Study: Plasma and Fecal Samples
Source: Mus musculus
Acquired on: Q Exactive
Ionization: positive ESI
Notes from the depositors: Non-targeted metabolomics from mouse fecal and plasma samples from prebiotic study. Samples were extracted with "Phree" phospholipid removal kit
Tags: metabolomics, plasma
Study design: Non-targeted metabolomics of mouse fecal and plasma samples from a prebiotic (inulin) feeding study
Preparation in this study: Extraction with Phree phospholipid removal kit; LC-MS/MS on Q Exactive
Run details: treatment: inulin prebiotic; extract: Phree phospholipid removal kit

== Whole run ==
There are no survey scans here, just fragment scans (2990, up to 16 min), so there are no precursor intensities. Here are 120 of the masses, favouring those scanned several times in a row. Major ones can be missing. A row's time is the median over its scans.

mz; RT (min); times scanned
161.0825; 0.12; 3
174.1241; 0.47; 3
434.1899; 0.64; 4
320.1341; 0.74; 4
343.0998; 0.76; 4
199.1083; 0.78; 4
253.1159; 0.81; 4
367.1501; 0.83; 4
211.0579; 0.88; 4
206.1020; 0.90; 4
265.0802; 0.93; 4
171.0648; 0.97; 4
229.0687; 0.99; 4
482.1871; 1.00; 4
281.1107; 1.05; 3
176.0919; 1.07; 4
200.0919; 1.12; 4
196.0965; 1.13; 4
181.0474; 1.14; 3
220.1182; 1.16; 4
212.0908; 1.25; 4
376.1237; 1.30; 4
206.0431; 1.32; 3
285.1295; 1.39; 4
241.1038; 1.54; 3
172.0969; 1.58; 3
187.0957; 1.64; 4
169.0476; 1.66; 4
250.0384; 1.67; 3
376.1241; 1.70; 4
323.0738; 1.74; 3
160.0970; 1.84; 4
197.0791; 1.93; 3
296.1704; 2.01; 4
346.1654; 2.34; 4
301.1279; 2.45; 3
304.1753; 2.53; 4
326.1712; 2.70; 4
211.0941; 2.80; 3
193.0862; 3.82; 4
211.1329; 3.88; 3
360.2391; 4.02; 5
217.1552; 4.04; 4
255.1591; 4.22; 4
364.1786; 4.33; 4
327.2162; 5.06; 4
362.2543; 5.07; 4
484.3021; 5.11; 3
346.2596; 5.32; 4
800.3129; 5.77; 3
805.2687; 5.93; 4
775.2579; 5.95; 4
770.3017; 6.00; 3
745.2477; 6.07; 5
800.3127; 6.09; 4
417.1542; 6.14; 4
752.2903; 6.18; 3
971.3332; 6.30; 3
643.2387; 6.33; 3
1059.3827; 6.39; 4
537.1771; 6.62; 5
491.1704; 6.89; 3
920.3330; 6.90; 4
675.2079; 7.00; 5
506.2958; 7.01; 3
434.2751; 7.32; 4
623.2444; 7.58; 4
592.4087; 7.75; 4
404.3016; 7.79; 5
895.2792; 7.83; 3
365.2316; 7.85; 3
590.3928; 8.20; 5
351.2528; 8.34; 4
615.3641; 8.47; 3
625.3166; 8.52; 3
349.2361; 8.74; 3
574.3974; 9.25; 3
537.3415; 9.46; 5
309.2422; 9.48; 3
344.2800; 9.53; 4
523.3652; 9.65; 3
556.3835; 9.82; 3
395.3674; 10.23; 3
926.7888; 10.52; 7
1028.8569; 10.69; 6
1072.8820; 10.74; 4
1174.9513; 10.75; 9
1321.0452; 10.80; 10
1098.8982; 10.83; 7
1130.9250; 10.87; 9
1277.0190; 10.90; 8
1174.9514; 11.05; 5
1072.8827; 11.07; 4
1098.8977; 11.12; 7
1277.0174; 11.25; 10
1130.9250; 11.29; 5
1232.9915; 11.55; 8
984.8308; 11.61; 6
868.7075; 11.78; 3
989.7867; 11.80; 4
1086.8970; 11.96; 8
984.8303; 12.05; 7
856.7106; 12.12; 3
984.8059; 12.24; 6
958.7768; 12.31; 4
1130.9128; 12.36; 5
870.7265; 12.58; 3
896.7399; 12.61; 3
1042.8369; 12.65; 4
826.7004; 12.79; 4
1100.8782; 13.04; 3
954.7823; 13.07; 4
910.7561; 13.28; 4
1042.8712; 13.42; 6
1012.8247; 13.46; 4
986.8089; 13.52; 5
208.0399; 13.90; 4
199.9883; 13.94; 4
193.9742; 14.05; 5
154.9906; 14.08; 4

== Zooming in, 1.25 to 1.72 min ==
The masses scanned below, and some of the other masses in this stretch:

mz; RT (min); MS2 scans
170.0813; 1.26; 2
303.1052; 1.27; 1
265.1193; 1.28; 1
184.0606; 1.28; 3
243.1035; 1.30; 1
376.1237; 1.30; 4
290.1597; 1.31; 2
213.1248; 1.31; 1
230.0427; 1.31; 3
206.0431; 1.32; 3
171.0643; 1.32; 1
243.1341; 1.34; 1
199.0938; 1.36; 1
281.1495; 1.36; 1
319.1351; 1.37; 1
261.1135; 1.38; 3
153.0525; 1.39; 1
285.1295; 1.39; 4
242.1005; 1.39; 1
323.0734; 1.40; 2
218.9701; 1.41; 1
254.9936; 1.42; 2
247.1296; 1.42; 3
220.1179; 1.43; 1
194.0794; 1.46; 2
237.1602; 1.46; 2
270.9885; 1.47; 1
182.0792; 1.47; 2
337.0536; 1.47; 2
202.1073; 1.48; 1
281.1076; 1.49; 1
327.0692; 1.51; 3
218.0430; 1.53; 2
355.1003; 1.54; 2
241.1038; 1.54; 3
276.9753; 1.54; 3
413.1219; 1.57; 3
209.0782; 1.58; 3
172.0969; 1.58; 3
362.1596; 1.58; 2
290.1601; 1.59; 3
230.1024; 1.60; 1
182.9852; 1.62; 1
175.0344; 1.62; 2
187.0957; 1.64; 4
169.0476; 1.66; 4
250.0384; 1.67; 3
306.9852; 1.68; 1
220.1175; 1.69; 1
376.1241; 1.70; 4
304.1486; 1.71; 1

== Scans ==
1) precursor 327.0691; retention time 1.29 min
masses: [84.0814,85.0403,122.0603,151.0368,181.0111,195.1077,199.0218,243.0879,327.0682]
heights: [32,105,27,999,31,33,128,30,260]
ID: Precursor loses C6H8O6 to 151.0368. By mass alone: 85.0403 C3H5N2O+.

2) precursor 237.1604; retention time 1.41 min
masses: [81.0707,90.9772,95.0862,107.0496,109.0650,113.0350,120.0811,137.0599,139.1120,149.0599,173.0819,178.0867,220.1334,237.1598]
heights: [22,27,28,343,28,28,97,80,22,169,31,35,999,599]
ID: [M+H]+ of C13H20N2O2; best candidate, uncertain: N-(4-aminobutyl)-3-(2-hydroxyphenyl)propanamide, NCCCCNC(=O)CCc1ccccc1O.
Chance of each structure for C13H20N2O2 [M+H]+: 59% N-(4-aminobutyl)-3-(2-hydroxyphenyl)propanamide, NCCCCNC(=O)CCc1ccccc1O; 4% N-(4-aminobutyl)-3-(4-hydroxyphenyl)propanimidic acid, NCCCCNC(=O)CCc1ccc(O)cc1; 37% something else
Assigned peaks: 107.0496 C7H7O+; 120.0811 C8H10N+; 137.0599 C8H9O2+; 149.0599 C9H9O2+ (loss of C4H12N2); 220.1334 C13H18NO2+ (loss of NH3); 237.1598 precursor

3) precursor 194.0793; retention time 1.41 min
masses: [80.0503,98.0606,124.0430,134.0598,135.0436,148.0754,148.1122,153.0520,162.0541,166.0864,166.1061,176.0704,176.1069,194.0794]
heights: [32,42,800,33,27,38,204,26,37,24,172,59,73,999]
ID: Best ion formula, uncertain: C8H13NNaO3+. This ion alone may not settle the call.

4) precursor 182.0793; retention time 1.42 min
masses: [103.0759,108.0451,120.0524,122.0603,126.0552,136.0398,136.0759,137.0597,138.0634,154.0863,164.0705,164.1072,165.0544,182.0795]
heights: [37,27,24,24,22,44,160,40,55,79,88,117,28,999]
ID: Best ion formula, uncertain: C7H13NNaO3+. The call may need more than this one scan.

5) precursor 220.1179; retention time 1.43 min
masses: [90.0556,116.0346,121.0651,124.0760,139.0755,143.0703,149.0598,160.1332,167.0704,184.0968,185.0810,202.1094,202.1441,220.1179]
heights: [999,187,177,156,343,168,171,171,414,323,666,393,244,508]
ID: [M+H]+ of C9H17NO5; best candidate, uncertain: pantothenic acid, CC(C)(CO)C(O)C(=O)NCCC(=O)O.
Chance of each structure for C9H17NO5 [M+H]+: 57% pantothenic acid, CC(C)(CO)C(O)C(=O)NCCC(=O)O; 13% CC(C)(CO)C(O)C(=O)OCCC(N)=O; 5% 4-(3-aminopropanoyloxy)-2-hydroxy-3,3-dimethylbutanoic acid, CC(C)(COC(=O)CCN)C(O)C(=O)O; 4% 3-[(2,4-dihydroxy-4-methylpentanoyl)amino]propanoic acid, CC(C)(O)CC(O)C(=O)NCCC(=O)O; 21% something else
Assigned peaks: 90.0556 C3H8NO2+; 116.0346 C4H6NO3+; 121.0651 C8H9O+; 124.0760 C7H10NO+; 139.0755 C8H11O2+; 143.0703 C7H11O3+ (loss of C2H7NO2); 149.0598 C9H9O2+; 167.0704 C9H11O3+ (loss of 2 H2O + NH3); 184.0968 C9H14NO3+ (loss of 2 H2O); 185.0810 C9H13O4+ (loss of H2O + NH3); 220.1179 precursor

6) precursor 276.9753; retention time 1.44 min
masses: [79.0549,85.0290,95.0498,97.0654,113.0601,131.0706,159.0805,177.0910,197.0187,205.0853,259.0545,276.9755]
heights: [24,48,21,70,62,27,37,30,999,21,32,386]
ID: Precursor loses SO3 to 197.0187.

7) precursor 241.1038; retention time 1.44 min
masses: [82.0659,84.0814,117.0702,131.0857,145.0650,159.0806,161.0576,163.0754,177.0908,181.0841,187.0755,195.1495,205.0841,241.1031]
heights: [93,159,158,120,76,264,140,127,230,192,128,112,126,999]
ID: Precursor loses 2 H2O to 205.0841, C2H4O2 to 181.0841. By mass alone: 131.0857 C10H11+, 117.0702 C9H9+.

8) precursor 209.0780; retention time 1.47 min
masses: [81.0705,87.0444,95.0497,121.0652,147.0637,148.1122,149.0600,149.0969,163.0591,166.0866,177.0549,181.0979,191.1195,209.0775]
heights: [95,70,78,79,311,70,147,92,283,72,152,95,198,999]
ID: By mass alone: 95.0497 C6H7O+, 87.0444 C4H7O2+, 81.0705 C6H9+.

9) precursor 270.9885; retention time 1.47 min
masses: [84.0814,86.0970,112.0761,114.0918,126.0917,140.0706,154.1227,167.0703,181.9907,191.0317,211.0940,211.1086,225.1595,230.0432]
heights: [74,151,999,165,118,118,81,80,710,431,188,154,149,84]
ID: Precursor loses SO3 to 191.0317.

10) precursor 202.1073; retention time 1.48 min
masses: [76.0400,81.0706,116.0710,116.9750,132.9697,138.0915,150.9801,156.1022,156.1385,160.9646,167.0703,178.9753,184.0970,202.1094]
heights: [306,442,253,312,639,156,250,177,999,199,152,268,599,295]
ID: The ion is C9H16NO4+.
Assigned peaks: 76.0400 C2H6NO2+; 81.0706 C6H9+; 116.0710 C5H10NO2+ (loss of C4H6O2); 138.0915 C8H12NO+ (loss of CH2O2 + H2O); 156.1022 C8H14NO2+ (loss of CH2O2); 167.0703 C9H11O3+ (loss of H2O + NH3); 184.0970 C9H14NO3+ (loss of H2O); 202.1094 precursor

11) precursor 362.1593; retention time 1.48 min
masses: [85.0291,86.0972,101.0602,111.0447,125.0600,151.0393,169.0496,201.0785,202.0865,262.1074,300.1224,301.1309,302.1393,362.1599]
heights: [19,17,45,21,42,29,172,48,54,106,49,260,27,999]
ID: Precursor loses C2H4O2 to 302.1393. Candidate ion formulas, none certain: C19H24NO6+ 0.61. Assuming C19H24NO6+: assigned ions: 302.1393 C17H20NO4+, 262.1074 C14H16NO4+, 202.0865 C12H12NO2+, 169.0496 C8H9O4+, 151.0393 C8H7O3+, 125.0600 C7H9O2+, 111.0447 C6H7O2+, 101.0602 C5H9O2+, 85.0291 C4H5O2+.

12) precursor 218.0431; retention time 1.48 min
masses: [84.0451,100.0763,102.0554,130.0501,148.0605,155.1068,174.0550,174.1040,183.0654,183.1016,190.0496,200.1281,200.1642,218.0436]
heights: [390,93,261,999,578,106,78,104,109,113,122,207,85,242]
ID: Precursor loses CO to 190.0496. By mass alone: 130.0501 C5H8NO3+, 84.0451 C4H6NO+. Commonly read as 84.0451 (glutamate or glutamine fragment), though other structures fit.

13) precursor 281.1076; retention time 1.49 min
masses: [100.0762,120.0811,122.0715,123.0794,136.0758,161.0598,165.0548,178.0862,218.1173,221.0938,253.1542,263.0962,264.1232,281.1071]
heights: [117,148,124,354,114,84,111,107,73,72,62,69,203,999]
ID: By mass alone: 136.0758 C8H10NO+, 122.0715 C6H8N3+, 120.0811 C8H10N+, 100.0762 C5H10NO+. Commonly read as 136.0758 (tyrosine immonium), 120.0811 (phenylalanine immonium), though other structures fit.

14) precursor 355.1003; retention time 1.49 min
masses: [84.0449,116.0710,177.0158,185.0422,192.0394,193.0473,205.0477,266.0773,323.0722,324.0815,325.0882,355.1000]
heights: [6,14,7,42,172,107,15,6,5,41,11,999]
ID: Tentatively Leonuriside A, COc1cc(O)cc(OC)c1OC1OC(CO)C(O)C(O)C1O or a related isomer (C14H20O9, [M+Na]+). Class: Organooxygen compounds.
Chance of each structure for C14H20O9 [M+Na]+: 32% Leonuriside A, COc1cc(O)cc(OC)c1OC1OC(CO)C(O)C(O)C1O; 16% Koaburaside, COc1cc(OC2OC(CO)C(O)C(O)C2O)cc(OC)c1O; 52% something else
Assigned peaks: 177.0158 C7H6NaO4+; 185.0422 C6H10NaO5+; 192.0394 C8H9NaO4+•; 193.0473 C8H10NaO4+; 205.0477 C9H10NaO4+; 324.0815 C13H17NaO8+•; 355.1000 precursor

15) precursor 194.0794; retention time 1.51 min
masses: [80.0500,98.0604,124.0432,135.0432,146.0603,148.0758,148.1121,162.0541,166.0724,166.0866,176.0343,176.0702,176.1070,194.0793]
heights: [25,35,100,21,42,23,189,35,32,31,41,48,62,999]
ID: Best ion formula, uncertain: C8H13NNaO3+. This ion alone may not settle the call.

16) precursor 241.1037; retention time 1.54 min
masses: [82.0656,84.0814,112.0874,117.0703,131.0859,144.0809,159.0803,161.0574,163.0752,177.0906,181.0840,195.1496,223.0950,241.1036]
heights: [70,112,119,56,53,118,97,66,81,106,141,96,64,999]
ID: Precursor loses C2H4O2 to 181.0840. By mass alone: 131.0859 C10H11+, 117.0703 C9H9+, 112.0874 C5H10N3+.

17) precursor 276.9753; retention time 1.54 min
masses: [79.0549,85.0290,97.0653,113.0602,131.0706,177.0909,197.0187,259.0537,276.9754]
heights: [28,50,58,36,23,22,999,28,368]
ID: Precursor loses SO3 to 197.0187. By mass alone: 85.0290 C4H5O2+.

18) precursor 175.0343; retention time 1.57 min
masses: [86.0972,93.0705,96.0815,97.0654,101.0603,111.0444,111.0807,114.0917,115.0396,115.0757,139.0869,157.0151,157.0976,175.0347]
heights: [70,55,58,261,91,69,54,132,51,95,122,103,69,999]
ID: Reads as inorganic or metal-containing ion. A better scan would help confirm this.

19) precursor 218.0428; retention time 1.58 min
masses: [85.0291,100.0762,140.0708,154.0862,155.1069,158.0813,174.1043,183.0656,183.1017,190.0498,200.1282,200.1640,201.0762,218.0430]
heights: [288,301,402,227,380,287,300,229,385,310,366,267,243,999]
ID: By mass alone: 85.0291 C4H5O2+.

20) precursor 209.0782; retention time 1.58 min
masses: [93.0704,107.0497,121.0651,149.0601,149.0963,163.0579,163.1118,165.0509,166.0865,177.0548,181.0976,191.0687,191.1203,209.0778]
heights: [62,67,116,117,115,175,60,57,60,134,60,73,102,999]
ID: Precursor loses H2O to 191.0687. By mass alone: 93.0704 C7H9+.

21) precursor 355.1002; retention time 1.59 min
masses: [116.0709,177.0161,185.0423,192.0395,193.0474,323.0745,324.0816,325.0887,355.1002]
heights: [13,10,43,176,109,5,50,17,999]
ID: Tentatively Leonuriside A, COc1cc(O)cc(OC)c1OC1OC(CO)C(O)C(O)C1O or a related isomer (C14H20O9, [M+Na]+).
Chance of each structure for C14H20O9 [M+Na]+: 32% Leonuriside A, COc1cc(O)cc(OC)c1OC1OC(CO)C(O)C(O)C1O; 16% Koaburaside, COc1cc(OC2OC(CO)C(O)C(O)C2O)cc(OC)c1O; 52% something else
Assigned peaks: 177.0161 C7H6NaO4+; 185.0423 C6H10NaO5+; 192.0395 C8H9NaO4+•; 193.0474 C8H10NaO4+; 324.0816 C13H17NaO8+•; 355.1002 precursor

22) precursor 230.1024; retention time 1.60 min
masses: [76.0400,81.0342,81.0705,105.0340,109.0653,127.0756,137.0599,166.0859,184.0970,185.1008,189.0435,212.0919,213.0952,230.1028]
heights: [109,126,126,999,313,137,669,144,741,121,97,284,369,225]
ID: A weak lead: FA 8:2;O2 amide of glycine, C10H15NO5, [M+H]+.
Assigned peaks: 76.0400 C2H6NO2+; 81.0342 C5H5O+; 81.0705 C6H9+; 105.0340 C7H5O+; 109.0653 C7H9O+; 127.0756 C7H11O2+; 137.0599 C8H9O2+ (loss of C2H7NO3); 166.0859 C9H12NO2+ (loss of CH2O2 + H2O); 184.0970 C9H14NO3+ (loss of CH2O2); 212.0919 C10H14NO4+ (loss of H2O); 230.1028 precursor

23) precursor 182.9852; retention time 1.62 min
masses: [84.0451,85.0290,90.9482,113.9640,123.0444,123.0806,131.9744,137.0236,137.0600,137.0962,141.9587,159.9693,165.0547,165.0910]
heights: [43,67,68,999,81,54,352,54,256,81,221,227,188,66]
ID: Reads as inorganic or metal-containing ion. A better scan would help confirm this.

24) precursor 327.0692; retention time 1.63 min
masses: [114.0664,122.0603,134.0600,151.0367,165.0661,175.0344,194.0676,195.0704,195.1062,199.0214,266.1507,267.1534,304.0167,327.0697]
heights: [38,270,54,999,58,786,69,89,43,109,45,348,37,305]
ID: Precursor loses C6H8O6 to 151.0367. By mass alone: 122.0603 C7H8NO+.

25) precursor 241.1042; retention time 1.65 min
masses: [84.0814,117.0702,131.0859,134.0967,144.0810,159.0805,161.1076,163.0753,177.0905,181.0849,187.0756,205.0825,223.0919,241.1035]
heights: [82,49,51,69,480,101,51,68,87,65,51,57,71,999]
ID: Precursor loses 2 H2O to 205.0825. By mass alone: 144.0810 C10H10N+, 131.0859 C10H11+, 117.0702 C9H9+.

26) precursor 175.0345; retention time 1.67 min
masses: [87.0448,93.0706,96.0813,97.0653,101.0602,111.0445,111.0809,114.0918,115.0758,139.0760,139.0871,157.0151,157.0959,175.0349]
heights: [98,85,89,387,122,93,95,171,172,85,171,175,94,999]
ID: Reads as inorganic or metal-containing ion. A better scan would help confirm this.

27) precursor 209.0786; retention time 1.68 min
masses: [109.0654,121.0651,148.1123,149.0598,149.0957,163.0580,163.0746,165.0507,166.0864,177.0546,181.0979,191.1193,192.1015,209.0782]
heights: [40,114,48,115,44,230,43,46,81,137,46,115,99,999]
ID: Precursor loses CH2O2 to 163.0746. By mass alone: 109.0654 C7H9O+.

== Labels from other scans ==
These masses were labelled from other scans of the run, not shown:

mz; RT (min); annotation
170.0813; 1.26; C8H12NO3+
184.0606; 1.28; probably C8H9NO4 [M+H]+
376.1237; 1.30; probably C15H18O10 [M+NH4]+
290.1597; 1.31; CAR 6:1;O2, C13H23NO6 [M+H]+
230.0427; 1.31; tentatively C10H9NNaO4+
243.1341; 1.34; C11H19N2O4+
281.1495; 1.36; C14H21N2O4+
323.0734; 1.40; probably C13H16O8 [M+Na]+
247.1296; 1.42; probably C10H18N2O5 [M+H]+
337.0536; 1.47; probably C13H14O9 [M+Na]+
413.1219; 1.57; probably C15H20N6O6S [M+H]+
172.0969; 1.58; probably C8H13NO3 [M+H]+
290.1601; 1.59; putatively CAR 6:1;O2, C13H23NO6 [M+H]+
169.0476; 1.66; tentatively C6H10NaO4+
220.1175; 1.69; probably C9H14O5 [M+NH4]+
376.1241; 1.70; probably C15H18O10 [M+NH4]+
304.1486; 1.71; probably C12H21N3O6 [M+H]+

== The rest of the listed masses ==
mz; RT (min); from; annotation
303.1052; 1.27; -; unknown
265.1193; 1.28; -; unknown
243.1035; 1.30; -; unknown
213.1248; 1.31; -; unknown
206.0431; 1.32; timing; probably [M+Na]+ of the molecule that gives 184.0606 (C8H9NO4)
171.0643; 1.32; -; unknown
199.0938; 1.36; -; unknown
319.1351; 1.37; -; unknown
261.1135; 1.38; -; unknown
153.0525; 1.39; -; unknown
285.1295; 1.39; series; likely an ethoxylated polymer, one of a series 44.026 Da apart in neutral mass
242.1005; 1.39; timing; probably [M+Na]+ of the molecule that gives 220.1179 (tentatively pantothenic acid)
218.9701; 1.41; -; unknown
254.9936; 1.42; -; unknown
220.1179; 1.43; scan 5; tentatively pantothenic acid, C9H17NO5 [M+H]+
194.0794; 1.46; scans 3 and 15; tentatively C8H13NNaO3+
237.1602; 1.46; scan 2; tentatively N-(4-aminobutyl)-3-(2-hydroxyphenyl)propanamide, C13H20N2O2 [M+H]+
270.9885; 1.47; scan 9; unknown
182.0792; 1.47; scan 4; tentatively C7H13NNaO3+
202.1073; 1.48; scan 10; C9H16NO4+
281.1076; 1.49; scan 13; unknown
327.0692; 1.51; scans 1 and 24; unknown
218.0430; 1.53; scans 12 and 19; unknown
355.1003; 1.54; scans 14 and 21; tentatively Leonuriside A or an isomer, C14H20O9 [M+Na]+
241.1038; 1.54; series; likely an ethoxylated polymer, one of a series 44.026 Da apart in neutral mass
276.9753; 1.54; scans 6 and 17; unknown
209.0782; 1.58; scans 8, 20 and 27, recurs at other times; unknown (perhaps background, or a peak's tail)
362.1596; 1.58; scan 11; unknown
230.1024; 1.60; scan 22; tentatively FA 8:2;O2 amide of glycine, C10H15NO5 [M+H]+
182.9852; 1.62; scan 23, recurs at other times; probably an inorganic or metal-containing ion (perhaps background, or a peak's tail)
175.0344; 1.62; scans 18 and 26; probably an inorganic or metal-containing ion
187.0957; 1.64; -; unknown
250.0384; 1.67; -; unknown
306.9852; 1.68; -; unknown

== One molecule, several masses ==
- At 1.28 min, 2 masses probably come from one molecule, C8H9NO4: 184.0606 [M+H]+ and 206.0431 [M+Na]+.
- At 1.43 min, 2 masses probably come from one molecule, tentatively pantothenic acid (C9H17NO5): 220.1179 [M+H]+ and 242.1005 [M+Na]+.